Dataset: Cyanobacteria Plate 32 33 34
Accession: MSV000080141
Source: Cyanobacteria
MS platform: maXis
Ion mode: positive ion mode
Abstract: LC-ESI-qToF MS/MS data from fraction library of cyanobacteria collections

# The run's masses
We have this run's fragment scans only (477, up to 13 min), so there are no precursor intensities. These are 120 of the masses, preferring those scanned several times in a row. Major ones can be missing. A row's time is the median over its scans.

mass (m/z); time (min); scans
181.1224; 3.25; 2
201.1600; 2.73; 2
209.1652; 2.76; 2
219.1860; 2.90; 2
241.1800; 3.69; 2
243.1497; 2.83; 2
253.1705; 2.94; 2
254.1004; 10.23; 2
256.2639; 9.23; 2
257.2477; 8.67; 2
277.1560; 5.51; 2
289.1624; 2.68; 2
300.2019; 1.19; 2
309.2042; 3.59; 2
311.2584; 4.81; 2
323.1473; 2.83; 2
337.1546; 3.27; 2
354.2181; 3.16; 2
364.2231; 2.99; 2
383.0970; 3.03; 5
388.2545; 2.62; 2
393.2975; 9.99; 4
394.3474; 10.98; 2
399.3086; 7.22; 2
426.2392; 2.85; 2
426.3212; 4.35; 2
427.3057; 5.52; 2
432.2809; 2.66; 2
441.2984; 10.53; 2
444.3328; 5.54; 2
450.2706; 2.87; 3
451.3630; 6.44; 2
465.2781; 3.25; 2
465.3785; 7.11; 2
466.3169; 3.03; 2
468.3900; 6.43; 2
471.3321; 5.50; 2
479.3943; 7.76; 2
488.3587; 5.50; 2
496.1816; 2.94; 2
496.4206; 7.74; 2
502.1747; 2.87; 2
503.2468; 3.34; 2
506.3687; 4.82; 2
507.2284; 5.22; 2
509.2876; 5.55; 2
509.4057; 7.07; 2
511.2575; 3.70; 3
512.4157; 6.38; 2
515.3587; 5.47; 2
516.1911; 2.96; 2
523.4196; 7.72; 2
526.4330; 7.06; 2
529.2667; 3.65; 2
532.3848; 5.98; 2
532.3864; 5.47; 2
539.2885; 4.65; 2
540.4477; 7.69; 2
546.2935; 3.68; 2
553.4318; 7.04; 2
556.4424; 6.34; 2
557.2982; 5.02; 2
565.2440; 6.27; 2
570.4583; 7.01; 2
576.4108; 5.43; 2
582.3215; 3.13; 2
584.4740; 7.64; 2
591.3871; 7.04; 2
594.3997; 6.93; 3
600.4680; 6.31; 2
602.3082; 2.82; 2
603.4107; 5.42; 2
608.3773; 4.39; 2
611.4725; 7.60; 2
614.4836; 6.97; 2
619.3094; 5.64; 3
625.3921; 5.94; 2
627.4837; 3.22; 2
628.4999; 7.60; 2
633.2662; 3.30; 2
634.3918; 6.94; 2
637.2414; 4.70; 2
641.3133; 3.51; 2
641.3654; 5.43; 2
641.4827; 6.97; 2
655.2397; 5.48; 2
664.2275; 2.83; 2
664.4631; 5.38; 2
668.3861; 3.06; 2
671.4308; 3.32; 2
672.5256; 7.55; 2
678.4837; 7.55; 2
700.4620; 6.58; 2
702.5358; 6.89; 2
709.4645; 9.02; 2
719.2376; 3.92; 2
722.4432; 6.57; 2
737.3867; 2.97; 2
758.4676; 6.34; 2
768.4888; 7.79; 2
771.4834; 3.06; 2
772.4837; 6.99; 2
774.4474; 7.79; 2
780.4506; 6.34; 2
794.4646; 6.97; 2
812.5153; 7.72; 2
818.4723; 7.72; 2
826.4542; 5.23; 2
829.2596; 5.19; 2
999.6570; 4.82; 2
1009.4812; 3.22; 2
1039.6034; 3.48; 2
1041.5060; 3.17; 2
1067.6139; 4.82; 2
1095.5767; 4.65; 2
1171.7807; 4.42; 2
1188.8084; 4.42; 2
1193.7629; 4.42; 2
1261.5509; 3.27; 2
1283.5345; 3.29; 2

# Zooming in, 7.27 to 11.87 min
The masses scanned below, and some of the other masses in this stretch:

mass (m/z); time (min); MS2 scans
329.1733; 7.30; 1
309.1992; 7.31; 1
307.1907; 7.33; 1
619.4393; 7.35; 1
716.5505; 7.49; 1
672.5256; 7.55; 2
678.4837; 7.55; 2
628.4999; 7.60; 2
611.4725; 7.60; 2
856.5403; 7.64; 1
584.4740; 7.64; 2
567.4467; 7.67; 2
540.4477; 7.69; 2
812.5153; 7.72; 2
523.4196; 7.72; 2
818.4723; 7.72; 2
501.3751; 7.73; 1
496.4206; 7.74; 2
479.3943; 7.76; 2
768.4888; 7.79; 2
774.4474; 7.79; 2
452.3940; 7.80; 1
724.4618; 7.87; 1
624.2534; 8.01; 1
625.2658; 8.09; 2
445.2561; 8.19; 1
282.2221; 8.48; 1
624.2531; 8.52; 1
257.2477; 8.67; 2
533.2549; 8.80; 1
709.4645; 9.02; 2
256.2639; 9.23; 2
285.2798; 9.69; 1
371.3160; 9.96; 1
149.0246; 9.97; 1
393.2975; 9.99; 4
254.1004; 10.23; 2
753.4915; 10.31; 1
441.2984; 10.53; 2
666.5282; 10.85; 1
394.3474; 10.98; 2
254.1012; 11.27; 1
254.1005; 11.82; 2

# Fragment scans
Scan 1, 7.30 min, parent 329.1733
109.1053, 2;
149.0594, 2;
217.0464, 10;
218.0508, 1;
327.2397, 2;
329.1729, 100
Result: Composition C18H26NaO4+; not identified further. Estimated probability 0.93.
Annotated peaks:
- 149.0594 = C9H9O2+ (loss of C9H17NaO2)
- 217.0464 = C10H10NaO4+ (loss of C8H16)
- 329.1729 = C18H26NaO4+ (precursor)

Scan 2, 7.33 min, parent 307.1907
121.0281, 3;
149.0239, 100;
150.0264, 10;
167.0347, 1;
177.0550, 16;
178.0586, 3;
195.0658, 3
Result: Tentatively 2-O-(3-methylbutyl) 1-O-pentyl benzene-1,2-dicarboxylate, CCCCCOC(=O)c1ccccc1C(=O)OCCC(C)C or a related isomer (C18H26O4, [M+H]+). Estimated probability 0.51.
Annotated peaks:
- 149.0239 = C8H5O3+ (loss of C10H22O)
- 177.0550 = C10H9O3+ (loss of C8H18O)

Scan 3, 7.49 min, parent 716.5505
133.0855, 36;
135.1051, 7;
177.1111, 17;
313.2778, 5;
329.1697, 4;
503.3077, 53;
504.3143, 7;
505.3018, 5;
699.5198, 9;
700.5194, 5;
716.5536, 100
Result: Tentative composition C36H78NO12+. Estimated probability 0.55.
Annotated peaks:
- 133.0855 = C6H13O3+
- 177.1111 = C8H17O4+
- 503.3077 = C22H47O12+
- 700.5194 = C35H74NO12+ (loss of CH4)
- 716.5536 = C36H78NO12+ (precursor)
Ranked candidates for C36H74O12 [M+NH4]+:
- CCCCCCCCCCCCCCOCCOCCOCCOCCOCCOCCOCCOCCOCCOCCOCCO 0.24
- not listed 0.76

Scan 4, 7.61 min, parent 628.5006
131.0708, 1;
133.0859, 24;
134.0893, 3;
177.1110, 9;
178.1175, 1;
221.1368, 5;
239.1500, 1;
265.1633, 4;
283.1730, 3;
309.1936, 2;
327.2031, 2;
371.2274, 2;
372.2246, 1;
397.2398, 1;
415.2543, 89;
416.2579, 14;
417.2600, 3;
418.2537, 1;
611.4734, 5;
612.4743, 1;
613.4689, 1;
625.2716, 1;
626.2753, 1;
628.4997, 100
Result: Likely formula C32H66O10 ([M+NH4]+, ion C32H70NO10+). Estimated probability 0.91.
Annotated peaks:
- 133.0859 = C6H13O3+
- 177.1110 = C8H17O4+
- 221.1368 = C10H21O5+
- 415.2543 = C18H39O10+
- 611.4734 = C32H67O10+ (loss of NH3)
- 628.4997 = C32H70NO10+ (precursor)
Ranked candidates for C32H66O10 [M+NH4]+:
- CCCCCCCCCCCCCCOCCOCCOCCOCCOCCOCCOCCOCCOCCO 0.39
- CCCCCCCCCCCCC(C)OCCOCCOCCOCCOCCOCCOCCOCCOCCO (in silico) 0.04
- not listed 0.57

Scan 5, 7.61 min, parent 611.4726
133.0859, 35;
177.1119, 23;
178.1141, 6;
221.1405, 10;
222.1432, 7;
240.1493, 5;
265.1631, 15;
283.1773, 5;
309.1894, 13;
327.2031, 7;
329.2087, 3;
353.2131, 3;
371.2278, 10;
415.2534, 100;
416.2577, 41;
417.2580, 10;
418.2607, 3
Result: Appears at about the same time as scan 4, and the two masses fit one molecule, C32H66O10, as [M+NH4]+ there and [M+H]+ here. That would make the ion C32H67O10+.
Annotated peaks:
- 133.0859 = C6H13O3+
- 177.1119 = C8H17O4+
- 265.1631 = C12H25O6+
- 309.1894 = C14H29O7+
- 327.2031 = C14H31O8+
- 371.2278 = C16H35O9+
- 415.2534 = C18H39O10+ (loss of C14H28)

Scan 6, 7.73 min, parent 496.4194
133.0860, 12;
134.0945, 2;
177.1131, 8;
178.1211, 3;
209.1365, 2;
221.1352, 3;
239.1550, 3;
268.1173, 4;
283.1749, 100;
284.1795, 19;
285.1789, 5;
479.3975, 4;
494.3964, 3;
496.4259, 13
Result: Likely formula C26H54O7 ([M+NH4]+, ion C26H58NO7+). Estimated probability 0.97.
Annotated peaks:
- 283.1749 = C12H27O7+
- 496.4259 = C26H58NO7+ (precursor)
Ranked candidates for C26H54O7 [M+NH4]+:
- 3,6,9,12,15,18-Hexaoxadotriacontan-1-ol, CCCCCCCCCCCCCCOCCOCCOCCOCCOCCOCCO 0.28
- CCCCCCCCCCCCC(C)OCCOCCOCCOCCOCCOCCO (in silico) 0.05
- not listed 0.67

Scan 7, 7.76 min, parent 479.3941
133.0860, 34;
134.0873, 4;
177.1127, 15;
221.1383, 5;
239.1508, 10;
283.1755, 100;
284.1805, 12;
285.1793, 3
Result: Appears at about the same time as scan 6, and together they fit one molecule, C26H54O7, as [M+NH4]+ there and [M+H]+ here. That would make the ion C26H55O7+.
Annotated peaks:
- 283.1755 = C12H27O7+ (loss of C14H28)
Ranked candidates for C26H54O7 [M+H]+:
- CCCCCCCCCCCCC(C)OCCOCCOCCOCCOCCOCCO (in silico) 0.12
- 3,6,9,12,15,18-Hexaoxadotriacontan-1-ol, CCCCCCCCCCCCCCOCCOCCOCCOCCOCCOCCO 0.12
- not listed 0.76

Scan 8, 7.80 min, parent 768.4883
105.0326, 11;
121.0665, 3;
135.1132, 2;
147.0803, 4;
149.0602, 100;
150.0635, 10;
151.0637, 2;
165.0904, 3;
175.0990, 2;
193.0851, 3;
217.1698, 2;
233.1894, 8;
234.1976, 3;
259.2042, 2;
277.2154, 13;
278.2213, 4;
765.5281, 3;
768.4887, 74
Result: Likely formula C41H66O12 ([M+NH4]+, ion C41H70NO12+). Estimated probability 0.89.
Annotated peaks:
- 105.0326 = C7H5O+
- 149.0602 = C9H9O2+
- 233.1894 = C16H25O+
- 277.2154 = C18H29O2+
- 768.4887 = C41H70NO12+ (precursor)
Ranked candidates for C41H66O12 [M+NH4]+:
- CCCCCCCCc1ccc(OCCOCCOCCOCCOCCOCCOCCOCCOCCOCCOC(=O)c2ccccc2)cc1 0.46
- CC(C)(C)CC(C)(C)c1ccc(OCCOCCOCCOCCOCCOCCOCCOCCOCCOCCOC(=O)c2ccccc2)cc1 (in silico) 0.07
- not listed 0.47

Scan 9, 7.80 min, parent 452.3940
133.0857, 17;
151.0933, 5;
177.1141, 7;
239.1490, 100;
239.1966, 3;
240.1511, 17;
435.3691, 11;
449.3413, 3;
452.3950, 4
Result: Tentatively CCCCCCCCCCCCCCOCCOCCOCCOCCOCCO or a related isomer (C24H50O6, [M+NH4]+). Estimated probability 0.51. Likely class: Organooxygen compounds.
Annotated peaks:
- 239.1490 = C10H23O6+
- 435.3691 = C24H51O6+ (loss of NH3)
- 452.3950 = C24H54NO6+ (precursor)
Ranked candidates for C24H50O6 [M+NH4]+:
- CCCCCCCCCCCCCCOCCOCCOCCOCCOCCO 0.43
- CCCCCCCCCCCCC(C)OCCOCCOCCOCCOCCO (in silico) 0.05
- not listed 0.52

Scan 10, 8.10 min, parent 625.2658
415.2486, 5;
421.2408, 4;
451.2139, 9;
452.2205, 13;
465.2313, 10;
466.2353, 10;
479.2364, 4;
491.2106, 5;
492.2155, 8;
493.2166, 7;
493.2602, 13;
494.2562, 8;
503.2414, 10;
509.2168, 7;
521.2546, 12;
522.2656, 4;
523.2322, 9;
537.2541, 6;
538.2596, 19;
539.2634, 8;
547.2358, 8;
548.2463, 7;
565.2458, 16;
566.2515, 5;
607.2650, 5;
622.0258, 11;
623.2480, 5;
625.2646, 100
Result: Tentative composition C35H37N4O7+. Estimated probability 0.58.
Annotated peaks:
- 421.2408 = C28H29N4+
- 479.2364 = C34H29N3+•
- 491.2106 = C30H27N4O3+ (loss of C5H10O4)
- 493.2166 = C34H27N3O+•
- 509.2168 = C30H29N4O4+ (loss of C5H8O3)
- 522.2656 = C34H36NO4+ (loss of CHN3O3)
- 523.2322 = C31H31N4O4+ (loss of C4H6O3)
- 537.2541 = C34H35NO5+•
- 538.2596 = C34H36NO5+ (loss of CHN3O2)
- 547.2358 = C33H31N4O4+ (loss of C2H6O3)
- 565.2458 = C33H33N4O5+ (loss of C2H4O2)
- 625.2646 = C35H37N4O7+ (precursor)

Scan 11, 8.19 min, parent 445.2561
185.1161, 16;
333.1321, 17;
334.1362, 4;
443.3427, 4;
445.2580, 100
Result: Likely formula C24H38O6 ([M+Na]+, ion C24H38NaO6+). Estimated probability 0.83.
Annotated peaks:
- 185.1161 = C10H17O3+
- 333.1321 = C16H22NaO6+ (loss of C8H16)
- 445.2580 = C24H38NaO6+ (precursor)
Ranked candidates for C24H38O6 [M+Na]+:
- CCCCCCCCOC(=O)c1ccccc1C(=O)OCCOCCOCCCC (in silico) 0.15
- CCCCOCCOCCOC(=O)c1ccccc1C(=O)OCC(CC)CCCC (in silico) 0.03
- not listed 0.82

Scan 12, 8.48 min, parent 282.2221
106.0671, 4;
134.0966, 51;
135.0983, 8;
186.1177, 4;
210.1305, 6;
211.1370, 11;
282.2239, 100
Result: Fragments with one fitting formula: 134.0966 C9H12N+. Candidate ion formulas, none certain: C20H28N+ 0.27. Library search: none.

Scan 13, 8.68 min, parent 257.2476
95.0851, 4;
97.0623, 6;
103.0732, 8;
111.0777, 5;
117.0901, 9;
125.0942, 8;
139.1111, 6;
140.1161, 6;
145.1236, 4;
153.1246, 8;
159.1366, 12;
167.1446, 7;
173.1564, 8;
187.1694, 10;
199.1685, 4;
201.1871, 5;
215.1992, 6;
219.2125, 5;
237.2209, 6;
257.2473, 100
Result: Composition C16H33O2+; not identified further. This scan alone may not settle the call.

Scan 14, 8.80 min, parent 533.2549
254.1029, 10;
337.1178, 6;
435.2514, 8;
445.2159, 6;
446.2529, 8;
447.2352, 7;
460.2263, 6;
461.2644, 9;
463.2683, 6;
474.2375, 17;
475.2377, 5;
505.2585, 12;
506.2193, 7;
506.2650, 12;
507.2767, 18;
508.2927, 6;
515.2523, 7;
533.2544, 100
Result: Tentative composition C33H33N4O3+. This scan alone may not settle the call.

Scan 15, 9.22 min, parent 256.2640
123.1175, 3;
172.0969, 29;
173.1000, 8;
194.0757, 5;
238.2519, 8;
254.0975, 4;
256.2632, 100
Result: Tentative composition C16H34NO+.

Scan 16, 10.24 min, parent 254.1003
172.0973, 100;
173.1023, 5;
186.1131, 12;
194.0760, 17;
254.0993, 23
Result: Likely formula C10H17NO5 ([M+Na]+, ion C10H17NNaO5+). Estimated probability 0.91. Likely class: Carboxylic acids and derivatives.
Annotated peaks:
- 172.0973 = C8H14NO3+ (loss of C2H3NaO2)
- 186.1131 = C9H16NO3+ (loss of CHNaO2)
- 254.0993 = C10H17NNaO5+ (precursor)
Ranked candidates for C10H17NO5 [M+Na]+:
- 2-[acetyl(2-acetyloxyethyl)amino]ethyl acetate, CC(=O)OCCN(CCOC(C)=O)C(C)=O 0.42
- (2-acetamido-3-acetyloxybutyl) acetate, CC(=O)NC(COC(C)=O)C(C)OC(C)=O 0.04
- CC(=O)OCC(COC(C)=O)N(C)C(C)=O (in silico) 0.03
- not listed 0.51

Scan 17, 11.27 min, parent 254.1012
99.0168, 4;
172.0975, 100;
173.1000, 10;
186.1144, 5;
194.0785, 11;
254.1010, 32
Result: Likely formula C10H17NO5 ([M+Na]+, ion C10H17NNaO5+). Estimated probability 0.91.
Annotated peaks:
- 172.0975 = C8H14NO3+ (loss of C2H3NaO2)
- 194.0785 = C8H13NNaO3+ (loss of C2H4O2)
- 254.1010 = C10H17NNaO5+ (precursor)
Ranked candidates for C10H17NO5 [M+Na]+:
- 2-[acetyl(2-acetyloxyethyl)amino]ethyl acetate, CC(=O)OCCN(CCOC(C)=O)C(C)=O 0.42
- (2-acetamido-3-acetyloxybutyl) acetate, CC(=O)NC(COC(C)=O)C(C)OC(C)=O 0.04
- CC(=O)OCC(COC(C)=O)N(C)C(C)=O (in silico) 0.03
- not listed 0.51

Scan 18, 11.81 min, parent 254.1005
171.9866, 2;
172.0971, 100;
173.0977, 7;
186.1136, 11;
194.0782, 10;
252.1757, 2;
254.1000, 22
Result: Likely formula C10H17NO5 ([M+Na]+, ion C10H17NNaO5+). Estimated probability 0.91. Likely class: Carboxylic acids and derivatives.
Annotated peaks:
- 172.0971 = C8H14NO3+ (loss of C2H3NaO2)
- 186.1136 = C9H16NO3+ (loss of CHNaO2)
- 194.0782 = C8H13NNaO3+ (loss of C2H4O2)
- 254.1000 = C10H17NNaO5+ (precursor)
Ranked candidates for C10H17NO5 [M+Na]+:
- 2-[acetyl(2-acetyloxyethyl)amino]ethyl acetate, CC(=O)OCCN(CCOC(C)=O)C(C)=O 0.42
- (2-acetamido-3-acetyloxybutyl) acetate, CC(=O)NC(COC(C)=O)C(C)OC(C)=O 0.04
- CC(=O)OCC(COC(C)=O)N(C)C(C)=O (in silico) 0.03
- not listed 0.51

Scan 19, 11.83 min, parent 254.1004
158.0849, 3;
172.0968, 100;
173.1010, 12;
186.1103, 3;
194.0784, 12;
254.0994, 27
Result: Likely formula C10H17NO5 ([M+Na]+, ion C10H17NNaO5+). Estimated probability 0.91.
Annotated peaks:
- 172.0968 = C8H14NO3+ (loss of C2H3NaO2)
- 194.0784 = C8H13NNaO3+ (loss of C2H4O2)
- 254.0994 = C10H17NNaO5+ (precursor)
Ranked candidates for C10H17NO5 [M+Na]+:
- 2-[acetyl(2-acetyloxyethyl)amino]ethyl acetate, CC(=O)OCCN(CCOC(C)=O)C(C)=O 0.42
- (2-acetamido-3-acetyloxybutyl) acetate, CC(=O)NC(COC(C)=O)C(C)OC(C)=O 0.04
- CC(=O)OCC(COC(C)=O)N(C)C(C)=O (in silico) 0.03
- not listed 0.51

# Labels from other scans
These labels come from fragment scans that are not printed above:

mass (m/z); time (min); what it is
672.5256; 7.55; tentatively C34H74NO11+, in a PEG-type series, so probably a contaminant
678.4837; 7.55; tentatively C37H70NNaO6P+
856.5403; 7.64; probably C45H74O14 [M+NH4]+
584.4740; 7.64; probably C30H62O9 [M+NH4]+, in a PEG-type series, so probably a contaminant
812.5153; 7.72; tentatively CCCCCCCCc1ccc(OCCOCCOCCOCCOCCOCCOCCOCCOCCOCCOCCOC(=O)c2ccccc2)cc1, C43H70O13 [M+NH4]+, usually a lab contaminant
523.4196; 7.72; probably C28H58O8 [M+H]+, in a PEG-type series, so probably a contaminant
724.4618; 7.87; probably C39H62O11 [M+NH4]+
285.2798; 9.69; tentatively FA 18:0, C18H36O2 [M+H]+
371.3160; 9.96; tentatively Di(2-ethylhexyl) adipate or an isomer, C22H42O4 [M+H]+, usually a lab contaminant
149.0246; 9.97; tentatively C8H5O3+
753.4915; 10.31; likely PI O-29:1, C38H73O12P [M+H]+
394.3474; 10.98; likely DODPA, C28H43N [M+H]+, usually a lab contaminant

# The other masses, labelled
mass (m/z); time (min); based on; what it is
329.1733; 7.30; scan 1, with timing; probably [M+Na]+ of the molecule that gives 307.1907 (C18H26O4), usually a lab contaminant
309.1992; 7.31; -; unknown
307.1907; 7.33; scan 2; tentatively 2-O-(3-methylbutyl) 1-O-pentyl benzene-1,2-dicarboxylate or an isomer, C18H26O4 [M+H]+, usually a lab contaminant
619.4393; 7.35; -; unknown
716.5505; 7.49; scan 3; tentatively C36H78NO12+, in a PEG-type series, so probably a contaminant
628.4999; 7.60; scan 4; probably C32H66O10 [M+NH4]+, in a PEG-type series, so probably a contaminant
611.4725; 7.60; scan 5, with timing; probably [M+H]+ of the molecule that gives 628.4999 (C32H66O10), in a PEG-type series, so probably a contaminant
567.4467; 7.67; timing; probably [M+H]+ of the molecule that gives 584.4740 (C30H62O9), in a PEG-type series, so probably a contaminant
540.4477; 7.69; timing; probably [M+NH4]+ of the molecule that gives 523.4196 (C28H58O8), in a PEG-type series, so probably a contaminant
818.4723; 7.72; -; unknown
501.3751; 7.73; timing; probably [M+Na]+ of the molecule that gives 479.3943 (C26H54O7), in a PEG-type series, so probably a contaminant
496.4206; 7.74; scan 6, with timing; probably [M+NH4]+ of the molecule that gives 479.3943 (C26H54O7), in a PEG-type series, so probably a contaminant
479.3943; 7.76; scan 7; probably C26H54O7 [M+H]+, in a PEG-type series, so probably a contaminant
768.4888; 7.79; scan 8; probably C41H66O12 [M+NH4]+
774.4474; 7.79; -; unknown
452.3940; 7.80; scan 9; tentatively CCCCCCCCCCCCCCOCCOCCOCCOCCOCCO or an isomer, C24H50O6 [M+NH4]+, usually a lab contaminant
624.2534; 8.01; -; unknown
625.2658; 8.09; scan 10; tentatively C35H37N4O7+
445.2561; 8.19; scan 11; probably C24H38O6 [M+Na]+
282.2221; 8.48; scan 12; unknown
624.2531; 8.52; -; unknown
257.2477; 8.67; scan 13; probably C16H33O2+
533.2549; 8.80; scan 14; tentatively C33H33N4O3+
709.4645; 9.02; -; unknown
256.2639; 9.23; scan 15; tentatively C16H34NO+
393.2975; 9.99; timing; probably [M+Na]+ of the molecule that gives 371.3160 (tentatively Di(2-ethylhexyl) adipate or an isomer), usually a lab contaminant
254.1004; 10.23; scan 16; probably C10H17NO5 [M+Na]+
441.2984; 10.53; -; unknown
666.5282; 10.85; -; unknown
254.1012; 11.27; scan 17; probably C10H17NO5 [M+Na]+
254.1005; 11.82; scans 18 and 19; probably C10H17NO5 [M+Na]+

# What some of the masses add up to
- At 7.33 min, 2 masses probably come from one molecule, tentatively 2-O-(3-methylbutyl) 1-O-pentyl benzene-1,2-dicarboxylate or an isomer (C18H26O4), usually a lab contaminant: 307.1907 [M+H]+ and 329.1733 [M+Na]+.
- At 7.60 min, 2 masses probably come from one molecule, C32H66O10, in a PEG-type series, so probably a contaminant: 628.4999 [M+NH4]+ and 611.4725 [M+H]+.
- At 7.64 min, 2 masses probably come from one molecule, C30H62O9, in a PEG-type series, so probably a contaminant: 584.4740 [M+NH4]+ and 567.4467 [M+H]+.
- At 7.72 min, 2 masses probably come from one molecule, C28H58O8, in a PEG-type series, so probably a contaminant: 523.4196 [M+H]+ and 540.4477 [M+NH4]+.
- At 7.76 min, 3 masses probably come from one molecule, C26H54O7, in a PEG-type series, so probably a contaminant: 479.3943 [M+H]+, 501.3751 [M+Na]+ and 496.4206 [M+NH4]+.
- At 9.96 min, 2 masses probably come from one molecule, tentatively Di(2-ethylhexyl) adipate or an isomer (C22H42O4), usually a lab contaminant: 371.3160 [M+H]+ and 393.2975 [M+Na]+.